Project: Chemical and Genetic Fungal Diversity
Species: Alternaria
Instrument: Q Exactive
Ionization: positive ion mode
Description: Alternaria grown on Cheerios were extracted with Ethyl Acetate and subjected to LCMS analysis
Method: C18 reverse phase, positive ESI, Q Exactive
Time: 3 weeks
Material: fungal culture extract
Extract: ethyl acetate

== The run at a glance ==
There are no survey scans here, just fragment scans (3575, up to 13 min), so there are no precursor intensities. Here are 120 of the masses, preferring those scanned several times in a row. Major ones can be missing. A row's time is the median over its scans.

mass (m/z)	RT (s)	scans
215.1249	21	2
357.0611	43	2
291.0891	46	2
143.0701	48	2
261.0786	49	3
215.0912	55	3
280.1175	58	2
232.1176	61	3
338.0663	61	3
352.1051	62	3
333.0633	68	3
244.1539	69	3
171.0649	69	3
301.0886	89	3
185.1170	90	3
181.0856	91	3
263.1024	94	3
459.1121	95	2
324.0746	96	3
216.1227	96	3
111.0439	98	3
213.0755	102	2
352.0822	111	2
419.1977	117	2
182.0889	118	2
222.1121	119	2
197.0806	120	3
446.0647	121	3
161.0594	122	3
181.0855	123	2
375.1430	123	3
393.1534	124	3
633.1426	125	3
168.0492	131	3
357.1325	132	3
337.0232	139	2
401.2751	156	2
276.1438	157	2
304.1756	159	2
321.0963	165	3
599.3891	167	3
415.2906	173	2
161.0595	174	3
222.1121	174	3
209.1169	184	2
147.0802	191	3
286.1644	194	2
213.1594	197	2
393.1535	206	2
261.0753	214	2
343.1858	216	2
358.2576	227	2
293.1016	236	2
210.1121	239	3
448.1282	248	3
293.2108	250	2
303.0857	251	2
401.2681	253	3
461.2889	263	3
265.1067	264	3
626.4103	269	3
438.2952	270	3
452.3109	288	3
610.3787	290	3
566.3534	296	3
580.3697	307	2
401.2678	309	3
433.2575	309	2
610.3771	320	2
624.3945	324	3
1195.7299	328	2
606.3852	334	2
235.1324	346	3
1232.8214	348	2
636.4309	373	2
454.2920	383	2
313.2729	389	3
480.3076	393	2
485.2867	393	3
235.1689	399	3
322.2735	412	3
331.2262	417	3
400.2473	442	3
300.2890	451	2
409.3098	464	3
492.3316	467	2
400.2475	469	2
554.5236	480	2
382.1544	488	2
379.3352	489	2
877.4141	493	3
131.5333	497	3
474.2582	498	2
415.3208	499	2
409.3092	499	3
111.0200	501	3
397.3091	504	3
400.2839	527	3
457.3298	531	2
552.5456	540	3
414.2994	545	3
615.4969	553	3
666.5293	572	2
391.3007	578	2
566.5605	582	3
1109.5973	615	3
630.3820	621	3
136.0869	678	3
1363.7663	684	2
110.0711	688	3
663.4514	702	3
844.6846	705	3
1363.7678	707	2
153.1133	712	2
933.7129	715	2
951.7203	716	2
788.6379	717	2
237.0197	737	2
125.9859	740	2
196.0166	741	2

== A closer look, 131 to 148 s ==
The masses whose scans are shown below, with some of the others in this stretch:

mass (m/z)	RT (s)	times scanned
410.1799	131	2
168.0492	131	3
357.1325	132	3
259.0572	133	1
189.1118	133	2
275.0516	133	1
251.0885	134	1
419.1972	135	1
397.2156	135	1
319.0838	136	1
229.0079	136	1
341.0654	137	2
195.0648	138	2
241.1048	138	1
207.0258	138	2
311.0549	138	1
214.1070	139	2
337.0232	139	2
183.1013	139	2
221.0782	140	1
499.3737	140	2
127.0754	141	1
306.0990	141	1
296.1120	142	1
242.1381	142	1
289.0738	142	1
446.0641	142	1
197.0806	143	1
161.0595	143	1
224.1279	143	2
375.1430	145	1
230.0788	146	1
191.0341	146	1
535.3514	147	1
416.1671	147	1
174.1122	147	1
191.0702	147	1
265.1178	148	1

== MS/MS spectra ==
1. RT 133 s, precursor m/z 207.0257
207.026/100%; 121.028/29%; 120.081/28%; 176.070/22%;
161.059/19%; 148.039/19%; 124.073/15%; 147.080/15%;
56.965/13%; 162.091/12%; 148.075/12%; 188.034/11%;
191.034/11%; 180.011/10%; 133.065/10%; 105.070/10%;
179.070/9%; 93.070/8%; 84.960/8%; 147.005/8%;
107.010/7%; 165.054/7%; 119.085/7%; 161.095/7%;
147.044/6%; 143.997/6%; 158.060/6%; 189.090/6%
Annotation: Precursor loses C2H4O2 to 147.005.

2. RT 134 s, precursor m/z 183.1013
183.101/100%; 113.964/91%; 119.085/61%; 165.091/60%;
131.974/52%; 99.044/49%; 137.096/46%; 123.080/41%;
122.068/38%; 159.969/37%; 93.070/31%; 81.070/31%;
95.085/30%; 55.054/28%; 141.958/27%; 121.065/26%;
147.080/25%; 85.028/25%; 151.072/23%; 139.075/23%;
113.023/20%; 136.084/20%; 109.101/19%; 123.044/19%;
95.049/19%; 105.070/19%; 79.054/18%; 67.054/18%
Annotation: Ion formula C10H15O3+; adduct and structure open. (p = 1.00).
Peak assignments:
- 55.054 = C4H7+
- 67.054 = C5H7+
- 79.054 = C6H7+
- 81.070 = C6H9+
- 85.028 = C4H5O2+ loss of C6H10O
- 93.070 = C7H9+ loss of C3H6O3
- 95.049 = C6H7O+ loss of C4H8O2
- 95.085 = C7H11+ loss of C3H4O3
- 99.044 = C5H7O2+ loss of C5H8O
- 105.070 = C8H9+ loss of C2H6O3
- 109.101 = C8H13+ loss of C2H2O3
- 113.023 = C5H5O3+ loss of C5H10
- 119.085 = C9H11+ loss of CH2O2 + H2O
- 121.065 = C8H9O+ loss of C2H6O2
- 123.044 = C7H7O2+ loss of C3H8O
- 123.080 = C8H11O+ loss of C2H4O2
- 137.096 = C9H13O+ loss of CH2O2
- 139.075 = C8H11O2+ loss of C2H4O
- 147.080 = C10H11O+ loss of 2 H2O
- 165.091 = C10H13O2+ loss of H2O
- 183.101 = C10H15O3+ (precursor)

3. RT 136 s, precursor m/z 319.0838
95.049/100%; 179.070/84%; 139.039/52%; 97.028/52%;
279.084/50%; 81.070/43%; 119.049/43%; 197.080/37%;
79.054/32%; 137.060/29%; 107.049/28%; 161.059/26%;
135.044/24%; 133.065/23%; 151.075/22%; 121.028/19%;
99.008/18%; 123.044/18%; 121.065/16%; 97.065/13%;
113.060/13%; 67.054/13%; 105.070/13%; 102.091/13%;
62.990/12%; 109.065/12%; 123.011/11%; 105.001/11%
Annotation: Best ion formula, uncertain: C13H19O7S+. (p = 0.63).
Peak assignments:
- 62.990 = CH3OS+
- 67.054 = C5H7+
- 79.054 = C6H7+
- 81.070 = C6H9+
- 95.049 = C6H7O+
- 97.028 = C5H5O2+
- 97.065 = C6H9O+
- 99.008 = C4H3O3+
- 105.001 = C3H5O2S+
- 105.070 = C8H9+
- 107.049 = C7H7O+
- 109.065 = C7H9O+
- 113.060 = C6H9O2+
- 119.049 = C8H7O+
- 121.028 = C7H5O2+
- 121.065 = C8H9O+
- 123.011 = C3H7O3S+
- 123.044 = C7H7O2+
- 133.065 = C9H9O+
- 135.044 = C8H7O2+
- 137.060 = C8H9O2+
- 139.039 = C7H7O3+
- 151.075 = C9H11O2+
- 161.059 = C10H9O2+
- 179.070 = C10H11O3+
- 197.080 = C10H13O4+

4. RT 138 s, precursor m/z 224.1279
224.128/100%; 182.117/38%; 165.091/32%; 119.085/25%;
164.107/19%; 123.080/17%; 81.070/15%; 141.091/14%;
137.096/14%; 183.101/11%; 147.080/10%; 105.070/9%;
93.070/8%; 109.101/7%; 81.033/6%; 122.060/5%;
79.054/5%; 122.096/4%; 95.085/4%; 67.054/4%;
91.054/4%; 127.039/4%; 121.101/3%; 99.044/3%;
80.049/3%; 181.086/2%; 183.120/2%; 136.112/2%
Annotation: Ion formula C12H18NO3+; adduct and structure open. (p = 0.99).
Peak assignments:
- 67.054 = C5H7+
- 79.054 = C6H7+
- 80.049 = C5H6N+
- 81.033 = C5H5O+
- 81.070 = C6H9+
- 91.054 = C7H7+
- 93.070 = C7H9+
- 95.085 = C7H11+
- 99.044 = C5H7O2+
- 105.070 = C8H9+
- 109.101 = C8H13+
- 119.085 = C9H11+
- 121.101 = C9H13+
- 122.060 = C7H8NO+
- 122.096 = C8H12N+
- 123.080 = C8H11O+
- 127.039 = C6H7O3+ loss of C6H11N
- 136.112 = C9H14N+ loss of C3H4O3
- 137.096 = C9H13O+ loss of C3H5NO2
- 141.091 = C8H13O2+ loss of C4H5NO
- 147.080 = C10H11O+ loss of C2H7NO2
- 164.107 = C10H14NO+ loss of C2H4O2
- 165.091 = C10H13O2+ loss of C2H5NO
- 181.086 = C10H13O3+ loss of C2H5N
- 182.117 = C10H16NO2+ loss of C2H2O
- 183.101 = C10H15O3+ loss of C2H3N
- 224.128 = C12H18NO3+ (precursor)

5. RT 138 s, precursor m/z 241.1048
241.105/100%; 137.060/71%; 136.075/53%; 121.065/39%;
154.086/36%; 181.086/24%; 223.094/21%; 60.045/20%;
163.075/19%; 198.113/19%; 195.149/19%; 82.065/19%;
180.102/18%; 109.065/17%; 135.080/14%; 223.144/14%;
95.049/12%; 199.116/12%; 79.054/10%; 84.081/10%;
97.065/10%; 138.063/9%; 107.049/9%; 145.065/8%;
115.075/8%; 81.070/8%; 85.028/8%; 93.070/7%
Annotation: Precursor loses H2O to 223.094. Small ions: 136.075 C8H10NO+, 115.075 C6H11O2+, 97.065 C6H9O+, 85.028 C4H5O2+, 84.081 C5H10N+, 82.065 C5H8N+, 81.070 C6H9+, 79.054 C6H7+, 60.045 C2H6NO+. Often a marker: 136.075 (tyrosine immonium); isomers are possible.

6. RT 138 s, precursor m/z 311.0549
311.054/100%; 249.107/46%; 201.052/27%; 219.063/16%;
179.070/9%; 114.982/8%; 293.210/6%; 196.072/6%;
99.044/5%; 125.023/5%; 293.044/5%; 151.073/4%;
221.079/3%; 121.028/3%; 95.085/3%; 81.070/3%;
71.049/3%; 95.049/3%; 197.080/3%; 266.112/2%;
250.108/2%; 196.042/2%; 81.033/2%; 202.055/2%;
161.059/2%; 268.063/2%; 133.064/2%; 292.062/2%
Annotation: C12H16NaO6S+; most likely C12H16O6S as [M+Na]+. No structure assigned. Another ion of the same compound would help confirm this. (p = 0.74).
Peak assignments:
- 71.049 = C4H7O+
- 81.033 = C5H5O+
- 81.070 = C6H9+
- 95.049 = C6H7O+
- 95.085 = C7H11+
- 99.044 = C5H7O2+
- 114.982 = C2H4NaO2S+
- 121.028 = C7H5O2+
- 125.023 = C6H5O3+
- 133.064 = C9H9O+
- 151.073 = C7H12NaO2+
- 161.059 = C10H9O2+
- 179.070 = C10H11O3+
- 197.080 = C10H13O4+
- 201.052 = C10H10NaO3+
- 219.063 = C10H12NaO4+ loss of C2H4O2S
- 221.079 = C10H14NaO4+ loss of C2H2O2S
- 293.044 = C12H14NaO5S+ loss of H2O
- 311.054 = C12H16NaO6S+ (precursor)

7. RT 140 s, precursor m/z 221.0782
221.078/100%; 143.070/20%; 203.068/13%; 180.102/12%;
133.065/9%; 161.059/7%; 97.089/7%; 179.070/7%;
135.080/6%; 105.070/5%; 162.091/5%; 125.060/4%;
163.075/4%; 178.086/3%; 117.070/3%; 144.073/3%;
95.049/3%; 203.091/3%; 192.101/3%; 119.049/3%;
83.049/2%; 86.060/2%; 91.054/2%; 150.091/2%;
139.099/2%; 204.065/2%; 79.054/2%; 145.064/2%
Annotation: C10H14NaO4+; most likely C10H14O4 as [M+Na]+. No structure assigned. A better scan would help confirm this. (p = 0.90).
Peak assignments:
- 79.054 = C6H7+
- 83.049 = C5H7O+
- 91.054 = C7H7+
- 95.049 = C6H7O+
- 105.070 = C8H9+
- 117.070 = C9H9+
- 119.049 = C8H7O+
- 125.060 = C7H9O2+ loss of C3H5NaO2
- 133.065 = C9H9O+
- 135.080 = C9H11O+ loss of CH3NaO3
- 143.070 = C7H11O3+ loss of C3H3NaO
- 145.064 = C10H9O+
- 161.059 = C10H9O2+
- 163.075 = C10H11O2+
- 179.070 = C10H11O3+
- 203.068 = C10H12NaO3+ loss of H2O
- 221.078 = C10H14NaO4+ (precursor)

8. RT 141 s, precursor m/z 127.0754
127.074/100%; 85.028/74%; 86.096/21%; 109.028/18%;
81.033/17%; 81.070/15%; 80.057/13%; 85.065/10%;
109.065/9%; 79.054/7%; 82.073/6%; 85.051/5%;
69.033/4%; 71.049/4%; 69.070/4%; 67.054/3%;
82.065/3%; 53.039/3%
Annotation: Precursor loses C2H2O to 85.065, C3H6 to 85.028, CH2O2 to 81.070, C2H6O to 81.033. Small ions: 109.065 C7H9O+, 85.065 C5H9O+, 85.028 C4H5O2+, 81.070 C6H9+, 81.033 C5H5O+, 79.054 C6H7+, 71.049 C4H7O+, 69.033 C4H5O+.

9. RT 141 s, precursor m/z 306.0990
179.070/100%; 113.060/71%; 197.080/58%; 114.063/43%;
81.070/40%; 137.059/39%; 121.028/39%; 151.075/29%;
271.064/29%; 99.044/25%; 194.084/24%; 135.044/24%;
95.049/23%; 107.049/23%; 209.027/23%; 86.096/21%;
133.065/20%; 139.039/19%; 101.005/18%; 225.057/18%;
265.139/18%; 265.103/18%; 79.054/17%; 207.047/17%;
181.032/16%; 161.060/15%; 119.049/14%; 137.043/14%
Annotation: Appears at about the same time as scan 6, and the two masses fit one molecule, C12H16O6S, as [M+Na]+ there and [M+NH4]+ here. That would make the ion C12H20NO6S+.
Peak assignments:
- 79.054 = C6H7+
- 81.070 = C6H9+
- 95.049 = C6H7O+
- 99.044 = C5H7O2+
- 101.005 = C4H5OS+
- 107.049 = C7H7O+
- 113.060 = C6H9O2+
- 119.049 = C8H7O+
- 121.028 = C7H5O2+
- 133.065 = C9H9O+
- 135.044 = C8H7O2+
- 137.043 = C8H9S+
- 137.059 = C8H9O2+
- 139.039 = C7H7O3+
- 151.075 = C9H11O2+
- 161.060 = C10H9O2+
- 179.070 = C10H11O3+
- 181.032 = C9H9O2S+
- 194.084 = C7H16NO3S+
- 197.080 = C10H13O4+
- 207.047 = C11H11O2S+
- 209.027 = C10H9O3S+
- 225.057 = C11H13O3S+
- 271.064 = C12H15O5S+ loss of H2O + NH3

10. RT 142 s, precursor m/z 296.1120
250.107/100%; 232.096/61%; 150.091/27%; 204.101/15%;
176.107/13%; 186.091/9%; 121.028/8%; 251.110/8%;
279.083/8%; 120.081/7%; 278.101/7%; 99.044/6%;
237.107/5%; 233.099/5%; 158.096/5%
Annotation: C14H18NO6+; most likely C14H17NO6 as [M+H]+. No structure assigned. (p = 0.96).
Peak assignments:
- 99.044 = C5H7O2+
- 120.081 = C8H10N+
- 121.028 = C7H5O2+
- 150.091 = C9H12NO+
- 158.096 = C11H12N+
- 176.107 = C11H14NO+
- 186.091 = C12H12NO+
- 204.101 = C12H14NO2+ loss of C2H4O4
- 232.096 = C13H14NO3+ loss of CH2O2 + H2O
- 250.107 = C13H16NO4+ loss of CH2O2
- 278.101 = C14H16NO5+ loss of H2O

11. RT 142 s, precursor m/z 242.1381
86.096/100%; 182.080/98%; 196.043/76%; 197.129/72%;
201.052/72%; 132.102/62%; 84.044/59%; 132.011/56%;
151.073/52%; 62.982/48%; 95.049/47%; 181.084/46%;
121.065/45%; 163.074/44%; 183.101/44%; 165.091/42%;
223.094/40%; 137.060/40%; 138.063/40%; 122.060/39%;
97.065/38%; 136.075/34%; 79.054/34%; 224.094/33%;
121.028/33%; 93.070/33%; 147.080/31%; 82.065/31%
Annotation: Best ion formula, uncertain: C12H20NO4+. (p = 0.76).
Peak assignments:
- 79.054 = C6H7+
- 82.065 = C5H8N+
- 84.044 = C4H6NO+
- 86.096 = C5H12N+
- 93.070 = C7H9+
- 95.049 = C6H7O+
- 97.065 = C6H9O+
- 121.028 = C7H5O2+
- 121.065 = C8H9O+
- 122.060 = C7H8NO+
- 132.102 = C6H14NO2+
- 136.075 = C8H10NO+
- 137.060 = C8H9O2+
- 147.080 = C10H11O+
- 163.074 = C10H11O2+
- 165.091 = C10H13O2+ loss of C2H7NO2
- 183.101 = C10H15O3+ loss of C2H5NO

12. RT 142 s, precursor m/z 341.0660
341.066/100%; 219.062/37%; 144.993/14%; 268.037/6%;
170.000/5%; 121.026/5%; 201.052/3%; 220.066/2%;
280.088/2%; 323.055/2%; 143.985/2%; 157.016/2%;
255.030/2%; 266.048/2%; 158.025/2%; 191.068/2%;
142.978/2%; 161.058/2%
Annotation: C13H18NaO7S+; most likely C13H18O7S as [M+Na]+. No structure assigned. (p = 0.93).
Peak assignments:
- 121.026 = C5H6NaO2+
- 142.978 = C3H4NaO3S+
- 144.993 = C3H6NaO3S+
- 157.016 = C3H9O5S+
- 191.068 = C9H12NaO3+
- 201.052 = C10H10NaO3+
- 219.062 = C10H12NaO4+
- 255.030 = C9H12NaO5S+ loss of C4H6O2
- 268.037 = C10H13NaO5S+•
- 323.055 = C13H16NaO6S+ loss of H2O
- 341.066 = C13H18NaO7S+ (precursor)

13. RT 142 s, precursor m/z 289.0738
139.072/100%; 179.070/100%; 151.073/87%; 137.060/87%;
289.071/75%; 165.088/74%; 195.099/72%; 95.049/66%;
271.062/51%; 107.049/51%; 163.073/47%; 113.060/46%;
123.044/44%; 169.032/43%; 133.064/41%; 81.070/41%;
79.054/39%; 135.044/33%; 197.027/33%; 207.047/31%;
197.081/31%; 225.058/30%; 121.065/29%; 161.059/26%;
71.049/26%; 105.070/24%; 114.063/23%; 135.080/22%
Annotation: Appears at about the same time as scan 6, and the two masses fit one molecule, C12H16O6S, as [M+Na]+ there and [M+H]+ here. From this scan alone: Precursor loses CH2O2 + H2O to 225.058. Small ions: 137.060 C8H9O2+, 135.080 C9H11O+, 123.044 C7H7O2+, 121.065 C8H9O+, 113.060 C6H9O2+, 107.049 C7H7O+, 105.070 C8H9+, 95.049 C6H7O+, 81.070 C6H9+, 79.054 C6H7+, 71.049 C4H7O+.

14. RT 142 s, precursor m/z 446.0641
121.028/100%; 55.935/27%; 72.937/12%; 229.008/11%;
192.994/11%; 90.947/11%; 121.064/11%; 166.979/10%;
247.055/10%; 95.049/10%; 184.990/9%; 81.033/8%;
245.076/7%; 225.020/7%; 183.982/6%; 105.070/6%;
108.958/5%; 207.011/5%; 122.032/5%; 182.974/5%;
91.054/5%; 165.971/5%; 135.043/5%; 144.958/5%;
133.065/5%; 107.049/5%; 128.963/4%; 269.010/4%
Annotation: Ranked ion formulas (unconfirmed): C19H16N3O8S+ 0.36. Small ions: 121.064 C8H9O+, 105.070 C8H9+, 95.049 C6H7O+, 81.033 C5H5O+.

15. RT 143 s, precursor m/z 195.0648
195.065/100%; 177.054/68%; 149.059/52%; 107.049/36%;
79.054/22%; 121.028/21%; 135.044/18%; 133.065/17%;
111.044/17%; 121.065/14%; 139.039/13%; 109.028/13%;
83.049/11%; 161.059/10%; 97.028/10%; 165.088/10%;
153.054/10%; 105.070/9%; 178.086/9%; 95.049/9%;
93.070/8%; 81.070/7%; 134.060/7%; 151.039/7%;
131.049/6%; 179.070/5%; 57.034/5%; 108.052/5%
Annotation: C10H11O4+; most likely C10H10O4 as [M+H]+. No structure assigned. (p = 0.86).
Peak assignments:
- 57.034 = C3H5O+
- 79.054 = C6H7+
- 81.070 = C6H9+
- 83.049 = C5H7O+
- 93.070 = C7H9+
- 95.049 = C6H7O+
- 97.028 = C5H5O2+ loss of C5H6O2
- 105.070 = C8H9+ loss of C2H2O4
- 107.049 = C7H7O+ loss of C3H4O3
- 109.028 = C6H5O2+ loss of C4H6O2
- 111.044 = C6H7O2+ loss of C4H4O2
- 121.028 = C7H5O2+ loss of C3H6O2
- 121.065 = C8H9O+ loss of C2H2O3
- 131.049 = C9H7O+ loss of CH2O2 + H2O
- 133.065 = C9H9O+ loss of CH2O3
- 135.044 = C8H7O2+ loss of C2H4O2
- 139.039 = C7H7O3+ loss of C3H4O
- 149.059 = C9H9O2+ loss of CH2O2
- 151.039 = C8H7O3+ loss of C2H4O
- 153.054 = C8H9O3+ loss of C2H2O
- 177.054 = C10H9O3+ loss of H2O
- 195.065 = C10H11O4+ (precursor)

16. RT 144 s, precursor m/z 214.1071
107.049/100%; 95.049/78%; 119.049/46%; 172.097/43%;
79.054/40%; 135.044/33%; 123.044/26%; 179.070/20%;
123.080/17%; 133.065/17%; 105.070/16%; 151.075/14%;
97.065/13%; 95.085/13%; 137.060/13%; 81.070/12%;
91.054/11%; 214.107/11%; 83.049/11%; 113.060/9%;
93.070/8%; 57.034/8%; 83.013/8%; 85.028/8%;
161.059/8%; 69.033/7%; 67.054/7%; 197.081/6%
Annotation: Ion formula C10H16NO4+; adduct and structure open. (p = 1.00).
Peak assignments:
- 57.034 = C3H5O+
- 67.054 = C5H7+
- 69.033 = C4H5O+
- 79.054 = C6H7+
- 81.070 = C6H9+
- 83.013 = C4H3O2+
- 83.049 = C5H7O+
- 85.028 = C4H5O2+
- 91.054 = C7H7+
- 93.070 = C7H9+
- 95.049 = C6H7O+
- 95.085 = C7H11+
- 97.065 = C6H9O+
- 105.070 = C8H9+
- 107.049 = C7H7O+
- 113.060 = C6H9O2+
- 119.049 = C8H7O+
- 123.044 = C7H7O2+ loss of C3H9NO2
- 123.080 = C8H11O+ loss of C2H5NO3
- 133.065 = C9H9O+
- 135.044 = C8H7O2+
- 137.060 = C8H9O2+ loss of C2H7NO2
- 151.075 = C9H11O2+ loss of CH5NO2
- 161.059 = C10H9O2+ loss of 2 H2O + NH3
- 172.097 = C8H14NO3+ loss of C2H2O
- 179.070 = C10H11O3+ loss of H2O + NH3
- 197.081 = C10H13O4+ loss of NH3
- 214.107 = C10H16NO4+ (precursor)

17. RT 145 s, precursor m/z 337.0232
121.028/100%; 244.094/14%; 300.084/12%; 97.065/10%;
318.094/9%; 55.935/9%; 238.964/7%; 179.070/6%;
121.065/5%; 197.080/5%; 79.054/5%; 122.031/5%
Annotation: Ranked ion formulas (unconfirmed): C12H9N4O6S+ 0.16. Small ions: 121.065 C8H9O+, 97.065 C6H9O+.

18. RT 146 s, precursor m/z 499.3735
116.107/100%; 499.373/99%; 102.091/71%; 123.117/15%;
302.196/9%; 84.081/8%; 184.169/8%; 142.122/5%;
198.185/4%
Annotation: C27H51N2O6+; most likely C27H50N2O6 as [M+H]+. No structure assigned. (p = 0.97).
Peak assignments:
- 84.081 = C5H10N+
- 102.091 = C5H12NO+
- 116.107 = C6H14NO+
- 123.117 = C9H15+
- 142.122 = C8H16NO+
- 184.169 = C11H22NO+
- 198.185 = C12H24NO+
- 302.196 = C15H28NO5+
- 499.373 = C27H51N2O6+ (precursor)

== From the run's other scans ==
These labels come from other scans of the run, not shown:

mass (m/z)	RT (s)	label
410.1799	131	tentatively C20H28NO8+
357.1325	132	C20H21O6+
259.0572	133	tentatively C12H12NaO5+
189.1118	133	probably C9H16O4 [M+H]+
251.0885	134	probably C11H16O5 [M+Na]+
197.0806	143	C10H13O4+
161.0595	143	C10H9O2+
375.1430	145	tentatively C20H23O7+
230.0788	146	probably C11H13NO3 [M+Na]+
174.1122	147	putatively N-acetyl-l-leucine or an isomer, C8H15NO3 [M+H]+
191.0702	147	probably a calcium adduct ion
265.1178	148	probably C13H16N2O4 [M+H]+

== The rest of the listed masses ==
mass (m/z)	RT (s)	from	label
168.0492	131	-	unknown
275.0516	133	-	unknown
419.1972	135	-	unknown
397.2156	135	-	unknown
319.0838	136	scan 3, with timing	probably [M+H]+ of the molecule that gives 341.0654 (C13H18O7S)
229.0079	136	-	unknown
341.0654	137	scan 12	probably C13H18O7S [M+Na]+
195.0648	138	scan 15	probably C10H10O4 [M+H]+
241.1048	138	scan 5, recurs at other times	unknown (perhaps background, or a peak's tail)
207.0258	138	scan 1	unknown
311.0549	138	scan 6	probably C12H16O6S [M+Na]+
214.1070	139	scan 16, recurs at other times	C10H16NO4+ (perhaps background, or a peak's tail)
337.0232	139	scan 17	unknown
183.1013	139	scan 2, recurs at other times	C10H15O3+ (perhaps background, or a peak's tail)
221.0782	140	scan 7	probably C10H14O4 [M+Na]+
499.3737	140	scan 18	probably C27H50N2O6 [M+H]+
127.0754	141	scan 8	unknown
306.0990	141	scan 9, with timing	probably [M+NH4]+ of the molecule that gives 311.0549 (C12H16O6S)
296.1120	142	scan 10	probably C14H17NO6 [M+H]+
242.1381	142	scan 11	tentatively C12H20NO4+
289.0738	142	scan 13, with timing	probably [M+H]+ of the molecule that gives 311.0549 (C12H16O6S)
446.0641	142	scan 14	unknown
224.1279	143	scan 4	C12H18NO3+
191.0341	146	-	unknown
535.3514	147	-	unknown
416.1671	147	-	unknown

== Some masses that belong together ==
- At 137 s, 2 masses probably come from one molecule, C13H18O7S: 341.0654 [M+Na]+ and 319.0838 [M+H]+.
- At 138 s, 3 masses probably come from one molecule, C12H16O6S: 311.0549 [M+Na]+, 289.0738 [M+H]+ and 306.0990 [M+NH4]+.